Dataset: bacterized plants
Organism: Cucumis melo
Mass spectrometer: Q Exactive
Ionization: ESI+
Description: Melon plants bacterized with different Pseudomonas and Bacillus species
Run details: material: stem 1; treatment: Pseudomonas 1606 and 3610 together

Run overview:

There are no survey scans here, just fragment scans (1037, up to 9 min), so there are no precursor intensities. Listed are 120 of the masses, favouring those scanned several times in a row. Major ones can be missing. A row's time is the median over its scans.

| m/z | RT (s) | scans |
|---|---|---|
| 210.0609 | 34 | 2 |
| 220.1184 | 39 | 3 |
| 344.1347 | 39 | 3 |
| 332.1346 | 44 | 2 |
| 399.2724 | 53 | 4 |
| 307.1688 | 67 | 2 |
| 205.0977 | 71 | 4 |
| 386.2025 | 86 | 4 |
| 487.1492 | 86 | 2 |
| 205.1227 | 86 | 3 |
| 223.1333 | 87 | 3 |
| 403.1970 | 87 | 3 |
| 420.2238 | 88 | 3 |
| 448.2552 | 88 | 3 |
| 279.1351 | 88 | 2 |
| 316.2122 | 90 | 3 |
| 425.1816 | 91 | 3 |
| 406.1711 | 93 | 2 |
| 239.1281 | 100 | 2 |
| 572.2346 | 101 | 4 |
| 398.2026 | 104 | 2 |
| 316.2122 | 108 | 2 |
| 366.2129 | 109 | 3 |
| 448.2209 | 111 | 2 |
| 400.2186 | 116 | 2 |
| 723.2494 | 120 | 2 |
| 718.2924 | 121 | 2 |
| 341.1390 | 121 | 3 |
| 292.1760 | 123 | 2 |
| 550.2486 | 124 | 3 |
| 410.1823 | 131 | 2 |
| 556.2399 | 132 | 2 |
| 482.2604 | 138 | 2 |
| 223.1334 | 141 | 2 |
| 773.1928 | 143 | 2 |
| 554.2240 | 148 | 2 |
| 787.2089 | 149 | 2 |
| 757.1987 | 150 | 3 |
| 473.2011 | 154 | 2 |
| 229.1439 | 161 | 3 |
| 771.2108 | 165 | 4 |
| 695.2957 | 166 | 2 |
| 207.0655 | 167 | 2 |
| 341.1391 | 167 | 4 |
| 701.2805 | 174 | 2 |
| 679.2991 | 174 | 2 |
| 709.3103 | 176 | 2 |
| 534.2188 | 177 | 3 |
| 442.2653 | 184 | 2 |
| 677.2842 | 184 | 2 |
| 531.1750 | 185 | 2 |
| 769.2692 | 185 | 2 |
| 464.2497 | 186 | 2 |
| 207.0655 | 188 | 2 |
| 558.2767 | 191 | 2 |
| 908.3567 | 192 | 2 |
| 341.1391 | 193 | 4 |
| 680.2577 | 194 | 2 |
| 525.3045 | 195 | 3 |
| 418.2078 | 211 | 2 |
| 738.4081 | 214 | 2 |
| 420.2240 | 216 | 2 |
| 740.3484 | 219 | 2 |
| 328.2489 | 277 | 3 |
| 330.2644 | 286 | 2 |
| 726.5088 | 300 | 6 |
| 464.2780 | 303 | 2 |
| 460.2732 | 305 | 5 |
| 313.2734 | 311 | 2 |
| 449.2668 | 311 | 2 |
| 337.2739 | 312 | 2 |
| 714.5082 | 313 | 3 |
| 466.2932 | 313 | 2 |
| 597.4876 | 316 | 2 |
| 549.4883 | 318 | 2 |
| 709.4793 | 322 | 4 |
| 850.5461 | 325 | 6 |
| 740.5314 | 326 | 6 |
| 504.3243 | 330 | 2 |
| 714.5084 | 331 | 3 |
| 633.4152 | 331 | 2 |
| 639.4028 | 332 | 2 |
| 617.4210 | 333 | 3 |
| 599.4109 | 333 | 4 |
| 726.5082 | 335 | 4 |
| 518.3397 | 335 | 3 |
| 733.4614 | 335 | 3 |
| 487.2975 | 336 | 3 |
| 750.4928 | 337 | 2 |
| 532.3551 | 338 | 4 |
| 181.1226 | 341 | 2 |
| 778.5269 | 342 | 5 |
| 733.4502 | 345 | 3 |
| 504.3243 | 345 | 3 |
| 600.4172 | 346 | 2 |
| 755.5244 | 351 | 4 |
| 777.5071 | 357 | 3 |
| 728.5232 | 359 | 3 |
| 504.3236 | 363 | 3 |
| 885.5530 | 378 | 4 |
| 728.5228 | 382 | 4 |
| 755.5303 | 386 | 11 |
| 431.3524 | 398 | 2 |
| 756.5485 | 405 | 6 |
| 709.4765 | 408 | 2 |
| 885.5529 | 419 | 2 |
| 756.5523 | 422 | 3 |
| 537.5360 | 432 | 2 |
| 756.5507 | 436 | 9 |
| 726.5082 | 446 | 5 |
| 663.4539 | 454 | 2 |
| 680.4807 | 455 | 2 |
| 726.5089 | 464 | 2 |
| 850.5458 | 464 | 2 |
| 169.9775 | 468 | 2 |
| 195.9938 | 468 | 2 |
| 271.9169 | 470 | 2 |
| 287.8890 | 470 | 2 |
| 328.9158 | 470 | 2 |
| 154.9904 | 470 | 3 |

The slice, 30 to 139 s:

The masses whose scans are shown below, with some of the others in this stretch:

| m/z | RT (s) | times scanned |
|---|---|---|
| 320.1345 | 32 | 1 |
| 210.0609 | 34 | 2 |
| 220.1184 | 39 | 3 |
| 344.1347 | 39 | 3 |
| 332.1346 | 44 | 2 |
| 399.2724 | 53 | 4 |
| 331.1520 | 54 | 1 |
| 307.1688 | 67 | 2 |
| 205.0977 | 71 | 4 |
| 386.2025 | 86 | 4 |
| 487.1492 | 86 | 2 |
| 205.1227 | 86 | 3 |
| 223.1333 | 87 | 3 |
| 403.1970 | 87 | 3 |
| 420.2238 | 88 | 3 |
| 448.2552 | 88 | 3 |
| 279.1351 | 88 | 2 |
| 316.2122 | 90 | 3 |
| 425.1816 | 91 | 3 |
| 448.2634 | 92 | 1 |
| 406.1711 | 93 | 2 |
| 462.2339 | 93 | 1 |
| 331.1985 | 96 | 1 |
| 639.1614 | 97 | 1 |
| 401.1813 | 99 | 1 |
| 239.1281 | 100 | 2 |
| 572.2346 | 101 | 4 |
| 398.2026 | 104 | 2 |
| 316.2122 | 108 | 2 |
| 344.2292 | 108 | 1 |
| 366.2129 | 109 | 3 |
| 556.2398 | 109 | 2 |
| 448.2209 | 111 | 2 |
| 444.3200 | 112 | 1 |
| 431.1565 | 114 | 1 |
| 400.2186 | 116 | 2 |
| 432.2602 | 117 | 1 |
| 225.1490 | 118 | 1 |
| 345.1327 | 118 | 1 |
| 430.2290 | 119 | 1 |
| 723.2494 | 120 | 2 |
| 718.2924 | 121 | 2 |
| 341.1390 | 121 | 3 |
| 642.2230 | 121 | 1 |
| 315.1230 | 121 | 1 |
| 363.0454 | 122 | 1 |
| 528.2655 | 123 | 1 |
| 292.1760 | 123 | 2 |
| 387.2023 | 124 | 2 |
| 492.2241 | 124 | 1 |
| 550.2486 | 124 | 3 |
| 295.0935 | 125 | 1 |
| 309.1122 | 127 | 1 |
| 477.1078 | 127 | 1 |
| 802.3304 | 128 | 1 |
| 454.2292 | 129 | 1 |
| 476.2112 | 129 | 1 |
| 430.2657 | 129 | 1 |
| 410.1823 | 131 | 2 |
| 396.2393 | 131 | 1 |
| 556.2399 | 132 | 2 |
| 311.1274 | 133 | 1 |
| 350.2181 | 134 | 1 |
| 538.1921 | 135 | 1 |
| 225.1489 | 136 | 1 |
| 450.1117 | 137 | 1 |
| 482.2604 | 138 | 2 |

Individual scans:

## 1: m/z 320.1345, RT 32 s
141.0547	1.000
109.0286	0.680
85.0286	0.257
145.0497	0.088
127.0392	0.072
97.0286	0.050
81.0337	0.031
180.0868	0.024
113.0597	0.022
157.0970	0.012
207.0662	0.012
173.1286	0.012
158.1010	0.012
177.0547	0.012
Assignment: The ion is C13H22NO8+. (p = 1.00). Class: Organooxygen compounds.
Assigned peaks:
  m/z 85.0286 C4H5O2+
  m/z 97.0286 C5H5O2+
  m/z 109.0286 C6H5O2+
  m/z 127.0392 C6H7O3+
  m/z 141.0547 C7H9O3+
  m/z 145.0497 C6H9O4+

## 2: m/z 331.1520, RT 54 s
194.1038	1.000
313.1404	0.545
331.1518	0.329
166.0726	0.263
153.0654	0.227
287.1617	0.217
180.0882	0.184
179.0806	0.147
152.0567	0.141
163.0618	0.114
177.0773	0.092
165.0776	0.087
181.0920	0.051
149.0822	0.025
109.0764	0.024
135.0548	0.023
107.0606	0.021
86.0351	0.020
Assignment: Likely formula C15H18N6O3 ([M+H]+, ion C15H19N6O3+). (p = 0.96). Class: Pteridines and derivatives.
Assigned peaks:
  m/z 152.0567 C5H6N5O+
  m/z 153.0654 C7H9N2O2+
  m/z 163.0618 C7H7N4O+
  m/z 165.0776 C7H9N4O+
  m/z 166.0726 C6H8N5O+
  m/z 177.0773 C8H9N4O+
  m/z 179.0806 C7H9N5O+•
  m/z 180.0882 C7H10N5O+
  m/z 194.1038 C8H12N5O+
  m/z 287.1617 C14H19N6O+
  m/z 313.1404 C15H17N6O2+
  m/z 331.1518 C15H19N6O3+ (precursor)
Chance of each structure for C15H18N6O3 [M+H]+:
  CN1c2c(nc(N)[nH]c2=O)NCC1CNc1ccc(C(=O)O)cc1: 0.45
  Nc1nc2c(c(=O)[nH]1)NC(CCNc1ccc(C(=O)O)cc1)CN2: 0.16
  not listed: 0.39

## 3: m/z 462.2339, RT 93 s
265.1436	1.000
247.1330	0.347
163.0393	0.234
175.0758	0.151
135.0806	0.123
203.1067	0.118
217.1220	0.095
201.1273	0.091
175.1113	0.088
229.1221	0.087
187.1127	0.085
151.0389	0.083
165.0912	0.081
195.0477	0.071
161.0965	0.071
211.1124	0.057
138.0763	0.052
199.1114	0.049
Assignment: Likely formula C21H32O10 ([M+NH4]+, ion C21H36NO10+). (p = 0.97). Class: Prenol lipids.
Assigned peaks:
  m/z 135.0806 C9H11O+
  m/z 151.0389 C8H7O3+
  m/z 161.0965 C11H13O+
  m/z 163.0393 C9H7O3+
  m/z 165.0912 C10H13O2+
  m/z 175.0758 C11H11O2+
  m/z 175.1113 C12H15O+
  m/z 187.1127 C13H15O+
  m/z 199.1114 C14H15O+
  m/z 201.1273 C14H17O+
  m/z 203.1067 C13H15O2+
  m/z 211.1124 C15H15O+
  m/z 217.1220 C14H17O2+
  m/z 229.1221 C15H17O2+
  m/z 247.1330 C15H19O3+
  m/z 265.1436 C15H21O4+
Chance of each structure for C21H32O10 [M+NH4]+:
  dihydrophaseic acid 4-O-glucoside, CC(C=CC1(O)C2(C)COC1(C)CC(OC1OC(CO)C(O)C(O)C1O)C2)=CC(=O)O: 0.27
  CC1C2(OC3OC(CO)C(O)C(O)C3O)CC34CC(=O)OC3(CC(O)C4C)C1(C)CO2: 0.05
  not listed: 0.68

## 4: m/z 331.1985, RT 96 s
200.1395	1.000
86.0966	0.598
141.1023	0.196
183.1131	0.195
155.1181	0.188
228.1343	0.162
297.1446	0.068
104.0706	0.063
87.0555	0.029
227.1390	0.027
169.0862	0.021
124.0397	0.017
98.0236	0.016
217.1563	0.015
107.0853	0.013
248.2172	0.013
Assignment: Likely formula C14H26N4O5 ([M+H]+, ion C14H27N4O5+). (p = 0.98).
Assigned peaks:
  m/z 86.0966 C5H12N+
  m/z 104.0706 C4H10NO2+
  m/z 141.1023 C7H13N2O+
  m/z 155.1181 C8H15N2O+
  m/z 183.1131 C9H15N2O2+
  m/z 200.1395 C9H18N3O2+
  m/z 228.1343 C10H18N3O3+

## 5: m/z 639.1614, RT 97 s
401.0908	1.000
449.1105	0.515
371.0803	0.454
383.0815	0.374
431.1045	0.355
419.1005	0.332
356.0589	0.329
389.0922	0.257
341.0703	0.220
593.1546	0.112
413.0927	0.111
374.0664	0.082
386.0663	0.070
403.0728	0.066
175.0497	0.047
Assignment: Ranked ion formulas (unconfirmed): C34H27N2O11+, score 0.28. Mass differences fit CH2O2 to 593.1546.

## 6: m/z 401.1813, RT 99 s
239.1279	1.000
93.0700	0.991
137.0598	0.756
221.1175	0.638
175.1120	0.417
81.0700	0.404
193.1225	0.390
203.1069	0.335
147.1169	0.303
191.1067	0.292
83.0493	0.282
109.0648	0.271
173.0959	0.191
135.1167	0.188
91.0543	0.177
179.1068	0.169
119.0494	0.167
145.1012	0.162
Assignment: Likely formula C19H28O9 ([M+H]+, ion C19H29O9+). (p = 0.78).
Assigned peaks:
  m/z 81.0700 C6H9+
  m/z 83.0493 C5H7O+
  m/z 91.0543 C7H7+
  m/z 93.0700 C7H9+
  m/z 109.0648 C7H9O+
  m/z 119.0494 C8H7O+
  m/z 135.1167 C10H15+
  m/z 137.0598 C8H9O2+
  m/z 145.1012 C11H13+
  m/z 147.1169 C11H15+
  m/z 173.0959 C12H13O+
  m/z 175.1120 C12H15O+
  m/z 179.1068 C11H15O2+
  m/z 191.1067 C12H15O2+
  m/z 193.1225 C12H17O2+
  m/z 203.1069 C13H15O2+
  m/z 221.1175 C13H17O3+
  m/z 239.1279 C13H19O4+

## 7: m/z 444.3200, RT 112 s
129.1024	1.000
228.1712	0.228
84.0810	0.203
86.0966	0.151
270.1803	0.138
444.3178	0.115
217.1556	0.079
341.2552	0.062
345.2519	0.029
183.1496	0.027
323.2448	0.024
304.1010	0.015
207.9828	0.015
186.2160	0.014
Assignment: Likely formula C21H41N5O5 ([M+H]+, ion C21H42N5O5+). (p = 0.99).
Assigned peaks:
  m/z 84.0810 C5H10N+
  m/z 86.0966 C5H12N+
  m/z 129.1024 C6H13N2O+
  m/z 217.1556 C10H21N2O3+
  m/z 228.1712 C11H22N3O2+
  m/z 341.2552 C17H33N4O3+
  m/z 444.3178 C21H42N5O5+ (precursor)

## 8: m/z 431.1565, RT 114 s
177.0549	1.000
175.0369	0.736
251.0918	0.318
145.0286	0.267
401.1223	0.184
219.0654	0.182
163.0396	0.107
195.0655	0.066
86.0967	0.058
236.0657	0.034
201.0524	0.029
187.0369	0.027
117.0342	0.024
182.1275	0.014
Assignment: Mass differences fit C6H12O6 to 251.0918. By mass alone: 86.0967 C5H12N+.

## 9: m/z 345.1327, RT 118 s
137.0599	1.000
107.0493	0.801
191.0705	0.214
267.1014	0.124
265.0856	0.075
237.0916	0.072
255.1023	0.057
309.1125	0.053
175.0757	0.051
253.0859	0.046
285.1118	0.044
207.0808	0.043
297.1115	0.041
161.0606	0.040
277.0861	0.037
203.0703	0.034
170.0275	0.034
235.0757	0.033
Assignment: The ion is C19H21O6+. (p = 0.93).
Assigned peaks:
  m/z 107.0493 C7H7O+
  m/z 137.0599 C8H9O2+
  m/z 161.0606 C10H9O2+
  m/z 175.0757 C11H11O2+
  m/z 191.0705 C11H11O3+
  m/z 207.0808 C15H11O+
  m/z 237.0916 C16H13O2+
  m/z 253.0859 C16H13O3+
  m/z 255.1023 C16H15O3+
  m/z 265.0856 C17H13O3+
  m/z 267.1014 C17H15O3+
  m/z 285.1118 C17H17O4+
  m/z 297.1115 C18H17O4+
  m/z 309.1125 C19H17O4+

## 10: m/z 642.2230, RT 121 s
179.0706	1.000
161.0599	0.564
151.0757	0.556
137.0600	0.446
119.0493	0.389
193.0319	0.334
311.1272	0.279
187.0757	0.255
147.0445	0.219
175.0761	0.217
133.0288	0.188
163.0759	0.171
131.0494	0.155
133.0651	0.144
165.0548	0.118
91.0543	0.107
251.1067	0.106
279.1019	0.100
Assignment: The ion is C29H40NO13S+. (p = 0.92).
Assigned peaks:
  m/z 91.0543 C7H7+
  m/z 119.0493 C8H7O+
  m/z 131.0494 C9H7O+
  m/z 133.0288 C8H5O2+
  m/z 133.0651 C9H9O+
  m/z 137.0600 C8H9O2+
  m/z 147.0445 C9H7O2+
  m/z 151.0757 C9H11O2+
  m/z 161.0599 C10H9O2+
  m/z 163.0759 C10H11O2+
  m/z 165.0548 C9H9O3+
  m/z 175.0761 C11H11O2+
  m/z 179.0706 C10H11O3+
  m/z 187.0757 C12H11O2+
  m/z 193.0319 C10H9O2S+
  m/z 251.1067 C17H15O2+
  m/z 279.1019 C18H15O3+
  m/z 311.1272 C19H19O4+

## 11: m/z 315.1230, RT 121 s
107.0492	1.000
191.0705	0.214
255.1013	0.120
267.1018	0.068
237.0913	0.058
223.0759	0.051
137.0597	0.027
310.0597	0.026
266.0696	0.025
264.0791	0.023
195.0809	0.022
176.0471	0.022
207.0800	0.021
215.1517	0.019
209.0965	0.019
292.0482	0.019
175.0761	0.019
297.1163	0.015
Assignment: Ion formula probably C18H19O5+. (p = 0.68).
Assigned peaks:
  m/z 107.0492 C7H7O+
  m/z 191.0705 C11H11O3+
  m/z 223.0759 C15H11O2+
  m/z 237.0913 C16H13O2+
  m/z 255.1013 C16H15O3+
  m/z 267.1018 C17H15O3+

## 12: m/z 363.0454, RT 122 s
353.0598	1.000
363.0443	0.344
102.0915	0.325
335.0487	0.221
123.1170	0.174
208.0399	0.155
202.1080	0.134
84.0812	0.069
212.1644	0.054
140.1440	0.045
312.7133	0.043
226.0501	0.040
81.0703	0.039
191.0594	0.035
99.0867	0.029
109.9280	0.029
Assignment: By mass alone: 123.1170 C9H15+, 102.0915 C5H12NO+, 84.0812 C5H10N+.

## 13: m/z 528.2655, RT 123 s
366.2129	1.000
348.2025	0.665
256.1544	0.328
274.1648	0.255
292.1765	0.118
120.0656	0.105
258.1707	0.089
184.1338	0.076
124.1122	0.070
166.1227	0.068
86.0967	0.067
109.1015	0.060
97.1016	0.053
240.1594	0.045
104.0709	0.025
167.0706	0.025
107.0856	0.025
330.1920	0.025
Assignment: Likely formula C22H41NO13 ([M+H]+, ion C22H42NO13+). (p = 0.84).
Assigned peaks:
  m/z 86.0967 C5H12N+
  m/z 97.1016 C7H13+
  m/z 109.1015 C8H13+
  m/z 120.0656 C4H10NO3+
  m/z 124.1122 C8H14N+
  m/z 166.1227 C10H16NO+
  m/z 184.1338 C10H18NO2+
  m/z 240.1594 C13H22NO3+
  m/z 256.1544 C13H22NO4+
  m/z 258.1707 C13H24NO4+
  m/z 274.1648 C13H24NO5+
  m/z 292.1765 C13H26NO6+
  m/z 348.2025 C16H30NO7+
  m/z 366.2129 C16H32NO8+

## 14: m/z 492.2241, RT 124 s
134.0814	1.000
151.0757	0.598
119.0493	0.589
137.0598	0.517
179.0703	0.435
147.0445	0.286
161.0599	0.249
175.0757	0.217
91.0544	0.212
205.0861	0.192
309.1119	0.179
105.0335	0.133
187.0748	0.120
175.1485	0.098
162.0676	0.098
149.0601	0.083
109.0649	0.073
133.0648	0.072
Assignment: Ranked ion formulas (unconfirmed): C25H34NO9+, score 0.80. The first would be C25H30O9 as [M+NH4]+. Under C25H34NO9+: fragment formulas: 205.0861 C12H13O3+, 187.0748 C12H11O2+, 179.0703 C10H11O3+, 175.1485 C13H19+, 175.0757 C11H11O2+, 161.0599 C10H9O2+, 151.0757 C9H11O2+, 149.0601 C9H9O2+, 147.0445 C9H7O2+, 137.0598 C8H9O2+, 133.0648 C9H9O+, 119.0493 C8H7O+, 109.0649 C7H9O+, 105.0335 C7H5O+, 91.0544 C7H7+.

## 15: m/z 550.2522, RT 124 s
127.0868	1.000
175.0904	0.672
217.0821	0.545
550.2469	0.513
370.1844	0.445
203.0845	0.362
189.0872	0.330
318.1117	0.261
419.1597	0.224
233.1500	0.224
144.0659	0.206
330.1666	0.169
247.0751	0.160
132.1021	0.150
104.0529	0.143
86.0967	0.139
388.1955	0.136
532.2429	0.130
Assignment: Appears at about the same time as scan 13, and the two masses fit one molecule, C22H41NO13, as [M+H]+ there and [M+Na]+ here. Without that clue: Ranked ion formulas (unconfirmed): C26H40N5O4S2+, score 0.12. Mass differences fit H2O to 532.2429. By mass alone: 144.0659 C6H10NO3+, 132.1021 C6H14NO2+, 127.0868 C6H11N2O+, 86.0967 C5H12N+.

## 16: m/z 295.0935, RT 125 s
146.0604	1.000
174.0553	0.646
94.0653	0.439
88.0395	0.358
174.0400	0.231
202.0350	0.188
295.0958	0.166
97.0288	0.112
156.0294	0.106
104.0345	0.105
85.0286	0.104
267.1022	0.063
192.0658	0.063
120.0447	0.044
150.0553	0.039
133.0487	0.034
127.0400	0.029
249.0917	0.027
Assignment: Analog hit: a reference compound | CC(=O)NC(CC(=O)c1ccccc1N)C(=O)O | [M+H]+ | delta +43.9898 | +CO2. Ion C13H15N2O6+, neutral C13H14N2O6. Reads as a carboxyl group added. The formula is firmer than the structure.
Assigned peaks:
  m/z 88.0395 C3H6NO2+
  m/z 94.0653 C6H8N+
  m/z 104.0345 C3H6NO3+
  m/z 120.0447 C7H6NO+
  m/z 146.0604 C9H8NO+
  m/z 150.0553 C8H8NO2+
  m/z 174.0400 C6H8NO5+
  m/z 174.0553 C10H8NO2+
  m/z 192.0658 C10H10NO3+
  m/z 202.0350 C7H8NO6+
  m/z 295.0958 C13H15N2O6+ (precursor)

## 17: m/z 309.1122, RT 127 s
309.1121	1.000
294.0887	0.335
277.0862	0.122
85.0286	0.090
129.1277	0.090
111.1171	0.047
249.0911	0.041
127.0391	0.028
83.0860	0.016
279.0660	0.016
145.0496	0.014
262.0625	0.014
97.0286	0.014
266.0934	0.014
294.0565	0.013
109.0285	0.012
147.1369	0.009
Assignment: Ion formula probably C19H17O4+. (p = 0.60).
Assigned peaks:
  m/z 85.0286 C4H5O2+
  m/z 97.0286 C5H5O2+
  m/z 127.0391 C6H7O3+
  m/z 145.0496 C6H9O4+
  m/z 249.0911 C17H13O2+
  m/z 277.0862 C18H13O3+
  m/z 279.0660 C17H11O4+
  m/z 294.0887 C18H14O4+•
  m/z 309.1121 C19H17O4+ (precursor)
Chance of each structure:
  2-hydroxy-1,7,8-trimethoxypyrene, COc1cc2ccc3cc(O)c(OC)c4ccc(c1OC)c2c34 as [M+H]+: 0.07
  COc1cc(-c2cc(CO)cc3cc(OC)c(O)cc23)ccc1O as [M+H-H2O]+: 0.03
  not listed: 0.90

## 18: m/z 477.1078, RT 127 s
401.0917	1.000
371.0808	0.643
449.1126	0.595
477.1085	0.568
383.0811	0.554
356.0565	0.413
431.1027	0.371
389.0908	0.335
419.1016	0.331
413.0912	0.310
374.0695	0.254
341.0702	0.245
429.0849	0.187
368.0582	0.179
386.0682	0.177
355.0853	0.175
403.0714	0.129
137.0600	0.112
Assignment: Ranked ion formulas (unconfirmed): C28H17N2O6+, score 0.25. Mass differences fit CO to 449.1126, CH2O2 to 431.1027, CH2O2 + H2O to 413.0912.

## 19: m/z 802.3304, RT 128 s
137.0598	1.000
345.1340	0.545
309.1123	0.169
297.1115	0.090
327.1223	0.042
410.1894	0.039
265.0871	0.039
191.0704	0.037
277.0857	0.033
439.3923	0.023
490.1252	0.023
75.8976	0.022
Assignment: Ion formula probably C40H52NO16+. (p = 0.65).
Assigned peaks:
  m/z 137.0598 C8H9O2+
  m/z 297.1115 C18H17O4+
  m/z 309.1123 C19H17O4+
  m/z 327.1223 C19H19O5+
  m/z 345.1340 C19H21O6+
Chance of each structure for C40H48O16 [M+NH4]+:
  COc1cc(C(O)C(CO)Oc2ccc(C(O)C(CO)Oc3ccc(C4Oc5c(OC)cc(C(O)C(O)CO)cc5C4CO)cc3OC)cc2OC)ccc1O (in silico): 0.16
  not listed: 0.84

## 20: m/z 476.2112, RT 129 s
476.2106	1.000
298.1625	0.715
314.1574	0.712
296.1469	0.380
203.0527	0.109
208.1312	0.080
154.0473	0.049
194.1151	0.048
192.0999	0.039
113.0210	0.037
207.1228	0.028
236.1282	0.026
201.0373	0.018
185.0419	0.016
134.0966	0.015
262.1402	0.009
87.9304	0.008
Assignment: Likely formula C19H35NO11 ([M+Na]+, ion C19H35NNaO11+). (p = 0.86).
Assigned peaks:
  m/z 113.0210 C3H6NaO3+
  m/z 154.0473 C5H9NNaO3+
  m/z 192.0999 C9H15NNaO2+
  m/z 194.1151 C9H17NNaO2+
  m/z 203.0527 C6H12NaO6+
  m/z 208.1312 C10H19NNaO2+
  m/z 296.1469 C13H23NNaO5+
  m/z 298.1625 C13H25NNaO5+
  m/z 314.1574 C13H25NNaO6+
  m/z 476.2106 C19H35NNaO11+ (precursor)

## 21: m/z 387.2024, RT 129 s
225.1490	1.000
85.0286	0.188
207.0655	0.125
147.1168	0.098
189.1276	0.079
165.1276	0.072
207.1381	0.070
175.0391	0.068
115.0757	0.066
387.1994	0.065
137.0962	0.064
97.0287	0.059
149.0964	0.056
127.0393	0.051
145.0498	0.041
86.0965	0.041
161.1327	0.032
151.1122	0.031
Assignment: Likely formula C19H30O8 ([M+H]+, ion C19H31O8+). (p = 0.97).
Assigned peaks:
  m/z 85.0286 C4H5O2+
  m/z 97.0287 C5H5O2+
  m/z 115.0757 C6H11O2+
  m/z 127.0393 C6H7O3+
  m/z 137.0962 C9H13O+
  m/z 145.0498 C6H9O4+
  m/z 147.1168 C11H15+
  m/z 149.0964 C10H13O+
  m/z 165.1276 C11H17O+
  m/z 175.0391 C10H7O3+
  m/z 189.1276 C13H17O+
  m/z 207.0655 C11H11O4+
  m/z 207.1381 C13H19O2+
  m/z 225.1490 C13H21O3+
  m/z 387.1994 C19H31O8+ (precursor)

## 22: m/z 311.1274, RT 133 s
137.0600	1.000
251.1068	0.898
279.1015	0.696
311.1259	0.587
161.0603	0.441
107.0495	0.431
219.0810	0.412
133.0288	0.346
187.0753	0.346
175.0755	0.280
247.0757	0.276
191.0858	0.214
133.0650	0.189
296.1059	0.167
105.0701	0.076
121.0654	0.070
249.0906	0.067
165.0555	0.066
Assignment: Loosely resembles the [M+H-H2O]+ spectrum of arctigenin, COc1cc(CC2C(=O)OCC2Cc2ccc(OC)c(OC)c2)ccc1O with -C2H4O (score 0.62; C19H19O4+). Ranked ion formulas (unconfirmed): C19H19O4+, score 0.47. Mass differences fit CH4O to 279.1015, C2H4O2 to 251.1068. By mass alone: 121.0654 C8H9O+, 107.0495 C7H7O+, 105.0701 C8H9+.

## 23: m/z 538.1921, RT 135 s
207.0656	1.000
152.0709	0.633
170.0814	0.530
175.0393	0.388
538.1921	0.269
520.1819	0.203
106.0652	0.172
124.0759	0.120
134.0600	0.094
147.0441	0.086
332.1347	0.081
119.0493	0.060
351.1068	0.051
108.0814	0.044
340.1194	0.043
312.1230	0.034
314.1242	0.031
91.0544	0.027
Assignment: Likely formula C25H31NO12 ([M+H]+, ion C25H32NO12+). (p = 0.99).
Assigned peaks:
  m/z 106.0652 C7H8N+
  m/z 108.0814 C7H10N+
  m/z 119.0493 C8H7O+
  m/z 124.0759 C7H10NO+
  m/z 134.0600 C8H8NO+
  m/z 147.0441 C9H7O2+
  m/z 152.0709 C8H10NO2+
  m/z 170.0814 C8H12NO3+
  m/z 175.0393 C10H7O3+
  m/z 207.0656 C11H11O4+
  m/z 332.1347 C14H22NO8+
  m/z 340.1194 C19H18NO5+
  m/z 351.1068 C17H19O8+
  m/z 520.1819 C25H30NO11+
  m/z 538.1921 C25H32NO12+ (precursor)
Chance of each structure for C25H31NO12 [M+H]+:
  COc1cc(C=CC(=O)OCC2OC(OCc3cnc(C)c(O)c3CO)C(O)C(O)C2O)cc(OC)c1O (in silico): 0.19
  not listed: 0.81

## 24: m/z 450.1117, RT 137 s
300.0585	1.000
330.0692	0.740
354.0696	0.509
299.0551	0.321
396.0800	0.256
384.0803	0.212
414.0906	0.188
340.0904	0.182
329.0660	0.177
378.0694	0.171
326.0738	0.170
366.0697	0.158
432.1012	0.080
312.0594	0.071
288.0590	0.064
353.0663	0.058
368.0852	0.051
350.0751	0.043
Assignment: Level 4: C21H14F2N7O3+.
Assigned peaks:
  m/z 288.0590 C14H8F2N3O2+
  m/z 300.0585 C15H8F2N3O2+
  m/z 330.0692 C16H10F2N3O3+
  m/z 340.0904 C18H12F2N3O2+
  m/z 350.0751 C19H10F2N3O2+
  m/z 354.0696 C18H10F2N3O3+
  m/z 366.0697 C19H10F2N3O3+
  m/z 368.0852 C19H12F2N3O3+
  m/z 414.0906 C21H10F2N7O+
  m/z 432.1012 C21H12F2N7O2+

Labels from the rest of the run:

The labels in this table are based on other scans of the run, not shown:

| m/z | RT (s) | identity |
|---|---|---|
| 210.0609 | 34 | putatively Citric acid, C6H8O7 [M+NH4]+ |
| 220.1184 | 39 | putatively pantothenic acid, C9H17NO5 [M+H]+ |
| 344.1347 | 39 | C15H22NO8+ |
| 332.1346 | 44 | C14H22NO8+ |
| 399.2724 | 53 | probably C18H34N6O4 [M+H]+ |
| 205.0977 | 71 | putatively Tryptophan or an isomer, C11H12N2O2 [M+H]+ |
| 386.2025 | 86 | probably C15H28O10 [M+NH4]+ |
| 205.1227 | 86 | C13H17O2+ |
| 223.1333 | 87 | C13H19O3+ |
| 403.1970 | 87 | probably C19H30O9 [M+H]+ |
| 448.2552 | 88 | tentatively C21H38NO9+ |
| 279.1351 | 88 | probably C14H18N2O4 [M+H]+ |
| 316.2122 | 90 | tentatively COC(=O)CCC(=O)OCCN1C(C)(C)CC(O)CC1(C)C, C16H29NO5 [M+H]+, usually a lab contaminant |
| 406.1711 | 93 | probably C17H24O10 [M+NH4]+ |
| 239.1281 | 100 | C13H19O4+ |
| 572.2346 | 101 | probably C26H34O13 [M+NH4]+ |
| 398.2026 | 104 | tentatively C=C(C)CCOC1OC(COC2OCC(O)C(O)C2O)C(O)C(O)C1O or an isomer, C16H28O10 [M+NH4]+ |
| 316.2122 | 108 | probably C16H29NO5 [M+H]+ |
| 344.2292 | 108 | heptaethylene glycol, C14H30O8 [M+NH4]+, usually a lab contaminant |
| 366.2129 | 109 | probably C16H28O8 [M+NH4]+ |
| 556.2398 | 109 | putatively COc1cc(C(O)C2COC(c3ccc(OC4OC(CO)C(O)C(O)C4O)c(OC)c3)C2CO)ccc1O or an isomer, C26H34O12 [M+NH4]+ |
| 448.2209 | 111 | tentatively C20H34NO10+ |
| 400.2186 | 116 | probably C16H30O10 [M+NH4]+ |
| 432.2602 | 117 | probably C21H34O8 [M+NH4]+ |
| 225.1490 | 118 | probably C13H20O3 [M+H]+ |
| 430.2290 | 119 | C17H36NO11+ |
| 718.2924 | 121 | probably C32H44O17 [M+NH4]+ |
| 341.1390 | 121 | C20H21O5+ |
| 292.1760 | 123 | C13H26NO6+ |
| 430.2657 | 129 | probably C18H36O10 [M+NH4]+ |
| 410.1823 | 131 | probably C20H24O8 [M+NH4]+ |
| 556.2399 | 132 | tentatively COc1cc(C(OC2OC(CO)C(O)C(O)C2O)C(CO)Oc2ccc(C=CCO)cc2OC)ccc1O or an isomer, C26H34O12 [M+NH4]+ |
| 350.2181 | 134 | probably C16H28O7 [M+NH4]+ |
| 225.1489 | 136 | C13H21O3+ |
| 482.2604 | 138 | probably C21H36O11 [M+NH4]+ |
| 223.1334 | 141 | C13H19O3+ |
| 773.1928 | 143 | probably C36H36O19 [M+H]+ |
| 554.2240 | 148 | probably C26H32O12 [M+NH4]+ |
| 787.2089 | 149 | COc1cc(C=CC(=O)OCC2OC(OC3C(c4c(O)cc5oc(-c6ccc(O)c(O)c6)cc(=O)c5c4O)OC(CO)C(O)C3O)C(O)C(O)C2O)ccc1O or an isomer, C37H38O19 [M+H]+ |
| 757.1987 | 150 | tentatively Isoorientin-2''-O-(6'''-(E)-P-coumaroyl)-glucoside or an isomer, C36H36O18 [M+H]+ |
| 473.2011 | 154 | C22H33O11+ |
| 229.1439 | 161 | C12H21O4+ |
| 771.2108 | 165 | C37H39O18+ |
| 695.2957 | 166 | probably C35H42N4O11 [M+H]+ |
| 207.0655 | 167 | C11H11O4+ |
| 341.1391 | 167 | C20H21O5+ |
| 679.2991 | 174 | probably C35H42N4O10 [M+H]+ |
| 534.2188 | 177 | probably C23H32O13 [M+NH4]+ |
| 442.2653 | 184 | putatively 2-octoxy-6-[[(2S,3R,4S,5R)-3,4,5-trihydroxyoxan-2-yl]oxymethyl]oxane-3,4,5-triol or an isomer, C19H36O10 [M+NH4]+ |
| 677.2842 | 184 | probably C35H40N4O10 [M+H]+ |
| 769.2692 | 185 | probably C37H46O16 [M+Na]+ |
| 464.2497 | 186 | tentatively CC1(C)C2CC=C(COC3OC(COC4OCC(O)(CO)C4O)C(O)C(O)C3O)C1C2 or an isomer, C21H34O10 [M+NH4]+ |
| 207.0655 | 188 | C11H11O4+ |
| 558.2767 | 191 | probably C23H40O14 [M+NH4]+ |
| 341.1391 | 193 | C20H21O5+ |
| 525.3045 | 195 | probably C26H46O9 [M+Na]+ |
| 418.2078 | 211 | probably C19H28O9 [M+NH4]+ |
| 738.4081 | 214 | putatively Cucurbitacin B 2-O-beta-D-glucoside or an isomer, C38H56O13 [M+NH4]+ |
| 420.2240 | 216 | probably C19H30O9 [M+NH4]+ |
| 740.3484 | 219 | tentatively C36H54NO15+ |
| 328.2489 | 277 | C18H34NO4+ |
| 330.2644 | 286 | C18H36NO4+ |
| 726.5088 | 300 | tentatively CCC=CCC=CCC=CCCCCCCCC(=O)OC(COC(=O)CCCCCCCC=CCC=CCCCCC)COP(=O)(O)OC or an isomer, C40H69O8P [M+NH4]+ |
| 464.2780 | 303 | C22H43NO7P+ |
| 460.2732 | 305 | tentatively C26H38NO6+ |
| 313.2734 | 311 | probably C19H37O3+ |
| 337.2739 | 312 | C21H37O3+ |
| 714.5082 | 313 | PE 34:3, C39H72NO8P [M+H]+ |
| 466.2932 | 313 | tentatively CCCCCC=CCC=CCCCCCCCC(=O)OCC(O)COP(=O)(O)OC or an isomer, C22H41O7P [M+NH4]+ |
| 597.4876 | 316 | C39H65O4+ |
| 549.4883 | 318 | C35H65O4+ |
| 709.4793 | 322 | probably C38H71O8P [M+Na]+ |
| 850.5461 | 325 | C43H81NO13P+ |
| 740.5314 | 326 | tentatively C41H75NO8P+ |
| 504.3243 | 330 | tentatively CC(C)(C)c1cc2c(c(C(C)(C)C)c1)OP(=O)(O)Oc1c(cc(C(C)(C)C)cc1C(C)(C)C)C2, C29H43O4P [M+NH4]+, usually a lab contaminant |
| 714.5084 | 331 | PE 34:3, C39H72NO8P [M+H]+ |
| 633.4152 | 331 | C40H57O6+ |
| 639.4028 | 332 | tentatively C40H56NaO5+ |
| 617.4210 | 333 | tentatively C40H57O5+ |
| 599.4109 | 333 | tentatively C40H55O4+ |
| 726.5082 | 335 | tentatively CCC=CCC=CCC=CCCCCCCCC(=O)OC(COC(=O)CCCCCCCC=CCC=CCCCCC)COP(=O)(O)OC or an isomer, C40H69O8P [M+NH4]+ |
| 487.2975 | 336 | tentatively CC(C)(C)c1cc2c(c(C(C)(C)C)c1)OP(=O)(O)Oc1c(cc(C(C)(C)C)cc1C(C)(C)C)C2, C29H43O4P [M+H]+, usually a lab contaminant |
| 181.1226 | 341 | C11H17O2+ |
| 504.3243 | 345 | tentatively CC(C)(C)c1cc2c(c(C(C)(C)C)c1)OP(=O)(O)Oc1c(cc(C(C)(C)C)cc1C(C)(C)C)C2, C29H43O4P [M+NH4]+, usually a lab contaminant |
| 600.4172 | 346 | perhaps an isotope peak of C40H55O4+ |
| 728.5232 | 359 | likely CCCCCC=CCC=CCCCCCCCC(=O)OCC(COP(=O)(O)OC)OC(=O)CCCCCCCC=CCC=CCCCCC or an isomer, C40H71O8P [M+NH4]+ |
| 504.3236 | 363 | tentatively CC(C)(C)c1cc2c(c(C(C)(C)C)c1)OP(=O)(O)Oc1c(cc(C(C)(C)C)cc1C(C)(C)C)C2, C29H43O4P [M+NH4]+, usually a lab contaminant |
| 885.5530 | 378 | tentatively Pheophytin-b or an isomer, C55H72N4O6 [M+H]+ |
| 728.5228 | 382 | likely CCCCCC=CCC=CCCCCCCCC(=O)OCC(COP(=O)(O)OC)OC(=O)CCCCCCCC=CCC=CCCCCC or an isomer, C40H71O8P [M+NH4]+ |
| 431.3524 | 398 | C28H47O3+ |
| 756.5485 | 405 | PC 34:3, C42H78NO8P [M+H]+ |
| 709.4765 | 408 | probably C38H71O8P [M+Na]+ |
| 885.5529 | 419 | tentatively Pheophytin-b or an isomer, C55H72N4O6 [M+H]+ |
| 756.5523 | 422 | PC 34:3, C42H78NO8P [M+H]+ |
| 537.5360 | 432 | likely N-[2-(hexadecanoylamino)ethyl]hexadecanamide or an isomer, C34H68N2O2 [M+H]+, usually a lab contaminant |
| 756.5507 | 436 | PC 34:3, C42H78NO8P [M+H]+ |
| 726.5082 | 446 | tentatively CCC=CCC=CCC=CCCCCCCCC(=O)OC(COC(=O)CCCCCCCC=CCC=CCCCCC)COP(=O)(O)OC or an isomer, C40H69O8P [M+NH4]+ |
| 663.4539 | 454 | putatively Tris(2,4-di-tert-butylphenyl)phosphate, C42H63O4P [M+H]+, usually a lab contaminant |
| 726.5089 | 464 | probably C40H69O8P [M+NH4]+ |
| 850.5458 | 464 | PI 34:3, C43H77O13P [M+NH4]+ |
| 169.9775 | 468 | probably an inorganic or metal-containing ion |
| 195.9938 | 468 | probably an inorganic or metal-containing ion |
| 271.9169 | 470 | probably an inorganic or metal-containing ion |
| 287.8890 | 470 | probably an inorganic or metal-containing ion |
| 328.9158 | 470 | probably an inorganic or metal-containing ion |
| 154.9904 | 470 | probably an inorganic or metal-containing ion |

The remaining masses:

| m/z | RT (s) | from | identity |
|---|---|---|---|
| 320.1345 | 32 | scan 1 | C13H22NO8+ |
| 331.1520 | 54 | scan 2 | probably C15H18N6O3 [M+H]+ |
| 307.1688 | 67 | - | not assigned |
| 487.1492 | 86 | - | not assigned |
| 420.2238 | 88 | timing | probably [M+NH4]+ of the molecule that gives 403.1970 (C19H30O9) |
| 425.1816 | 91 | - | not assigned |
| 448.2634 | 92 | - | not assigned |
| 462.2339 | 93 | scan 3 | probably C21H32O10 [M+NH4]+ |
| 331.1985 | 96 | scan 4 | probably C14H26N4O5 [M+H]+ |
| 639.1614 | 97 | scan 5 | not assigned |
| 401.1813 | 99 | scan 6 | probably C19H28O9 [M+H]+ |
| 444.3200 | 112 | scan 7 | probably C21H41N5O5 [M+H]+ |
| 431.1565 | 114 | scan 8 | not assigned |
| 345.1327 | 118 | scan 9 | C19H21O6+ |
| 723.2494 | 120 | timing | probably [M+Na]+ of the molecule that gives 718.2924 (C32H44O17) |
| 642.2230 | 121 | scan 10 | C29H40NO13S+ |
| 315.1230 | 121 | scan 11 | tentatively C18H19O5+ |
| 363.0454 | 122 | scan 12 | not assigned |
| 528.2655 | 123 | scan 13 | probably C22H41NO13 [M+H]+ |
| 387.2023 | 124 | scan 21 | probably C19H30O8 [M+H]+ |
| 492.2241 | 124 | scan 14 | not assigned |
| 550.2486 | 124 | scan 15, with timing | probably [M+Na]+ of the molecule that gives 528.2655 (C22H41NO13) |
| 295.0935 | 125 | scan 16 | probably C13H14N2O6 [M+H]+ |
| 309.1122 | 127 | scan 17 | tentatively C19H17O4+ |
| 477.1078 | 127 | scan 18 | not assigned |
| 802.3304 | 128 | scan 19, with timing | probably [2M+NH4]+ of the molecule that gives 410.1823 (C20H24O8) |
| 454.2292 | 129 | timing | probably [M+H]+ of the molecule that gives 476.2112 (C19H35NO11) |
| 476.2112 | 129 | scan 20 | probably C19H35NO11 [M+Na]+ |
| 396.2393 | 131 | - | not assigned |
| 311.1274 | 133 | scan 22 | not assigned |
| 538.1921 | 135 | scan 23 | probably C25H31NO12 [M+H]+ |
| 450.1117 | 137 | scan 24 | C21H14F2N7O3+ |
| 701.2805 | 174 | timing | probably [M+Na]+ of the molecule that gives 679.2991 (C35H42N4O10) |
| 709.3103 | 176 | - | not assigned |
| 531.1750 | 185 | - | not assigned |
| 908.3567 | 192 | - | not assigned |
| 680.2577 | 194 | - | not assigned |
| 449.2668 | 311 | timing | probably [M+H]+ of the molecule that gives 466.2932 (tentatively CCCCCC=CCC=CCCCCCCCC(=O)OCC(O)COP(=O)(O)OC or an isomer) |
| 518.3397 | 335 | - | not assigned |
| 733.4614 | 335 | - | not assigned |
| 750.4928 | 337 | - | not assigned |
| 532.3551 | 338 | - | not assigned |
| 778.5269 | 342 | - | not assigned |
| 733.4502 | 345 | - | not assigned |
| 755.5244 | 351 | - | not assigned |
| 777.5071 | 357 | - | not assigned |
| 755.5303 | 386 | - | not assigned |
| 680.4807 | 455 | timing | probably [M+NH4]+ of the molecule that gives 663.4539 (putatively Tris(2,4-di-tert-butylphenyl)phosphate), usually a lab contaminant |

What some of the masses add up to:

- At 87 s, 2 masses probably come from one molecule, C19H30O9: 403.1970 [M+H]+ and 420.2238 [M+NH4]+.
- At 121 s, 2 masses probably come from one molecule, C32H44O17: 718.2924 [M+NH4]+ and 723.2494 [M+Na]+.
- At 123 s, 2 masses probably come from one molecule, C22H41NO13: 528.2655 [M+H]+ and 550.2486 [M+Na]+.
- At 129 s, 2 masses probably come from one molecule, C19H35NO11: 476.2112 [M+Na]+ and 454.2292 [M+H]+.
- At 131 s, 2 masses probably come from one molecule, C20H24O8: 410.1823 [M+NH4]+ and 802.3304 [2M+NH4]+.
- At 174 s, 2 masses probably come from one molecule, C35H42N4O10: 679.2991 [M+H]+ and 701.2805 [M+Na]+.
- At 313 s, 2 masses probably come from one molecule, tentatively CCCCCC=CCC=CCCCCCCCC(=O)OCC(O)COP(=O)(O)OC or an isomer (C22H41O7P): 466.2932 [M+NH4]+ and 449.2668 [M+H]+.
- At 454 s, 2 masses probably come from one molecule, putatively Tris(2,4-di-tert-butylphenyl)phosphate (C42H63O4P), usually a lab contaminant: 663.4539 [M+H]+ and 680.4807 [M+NH4]+.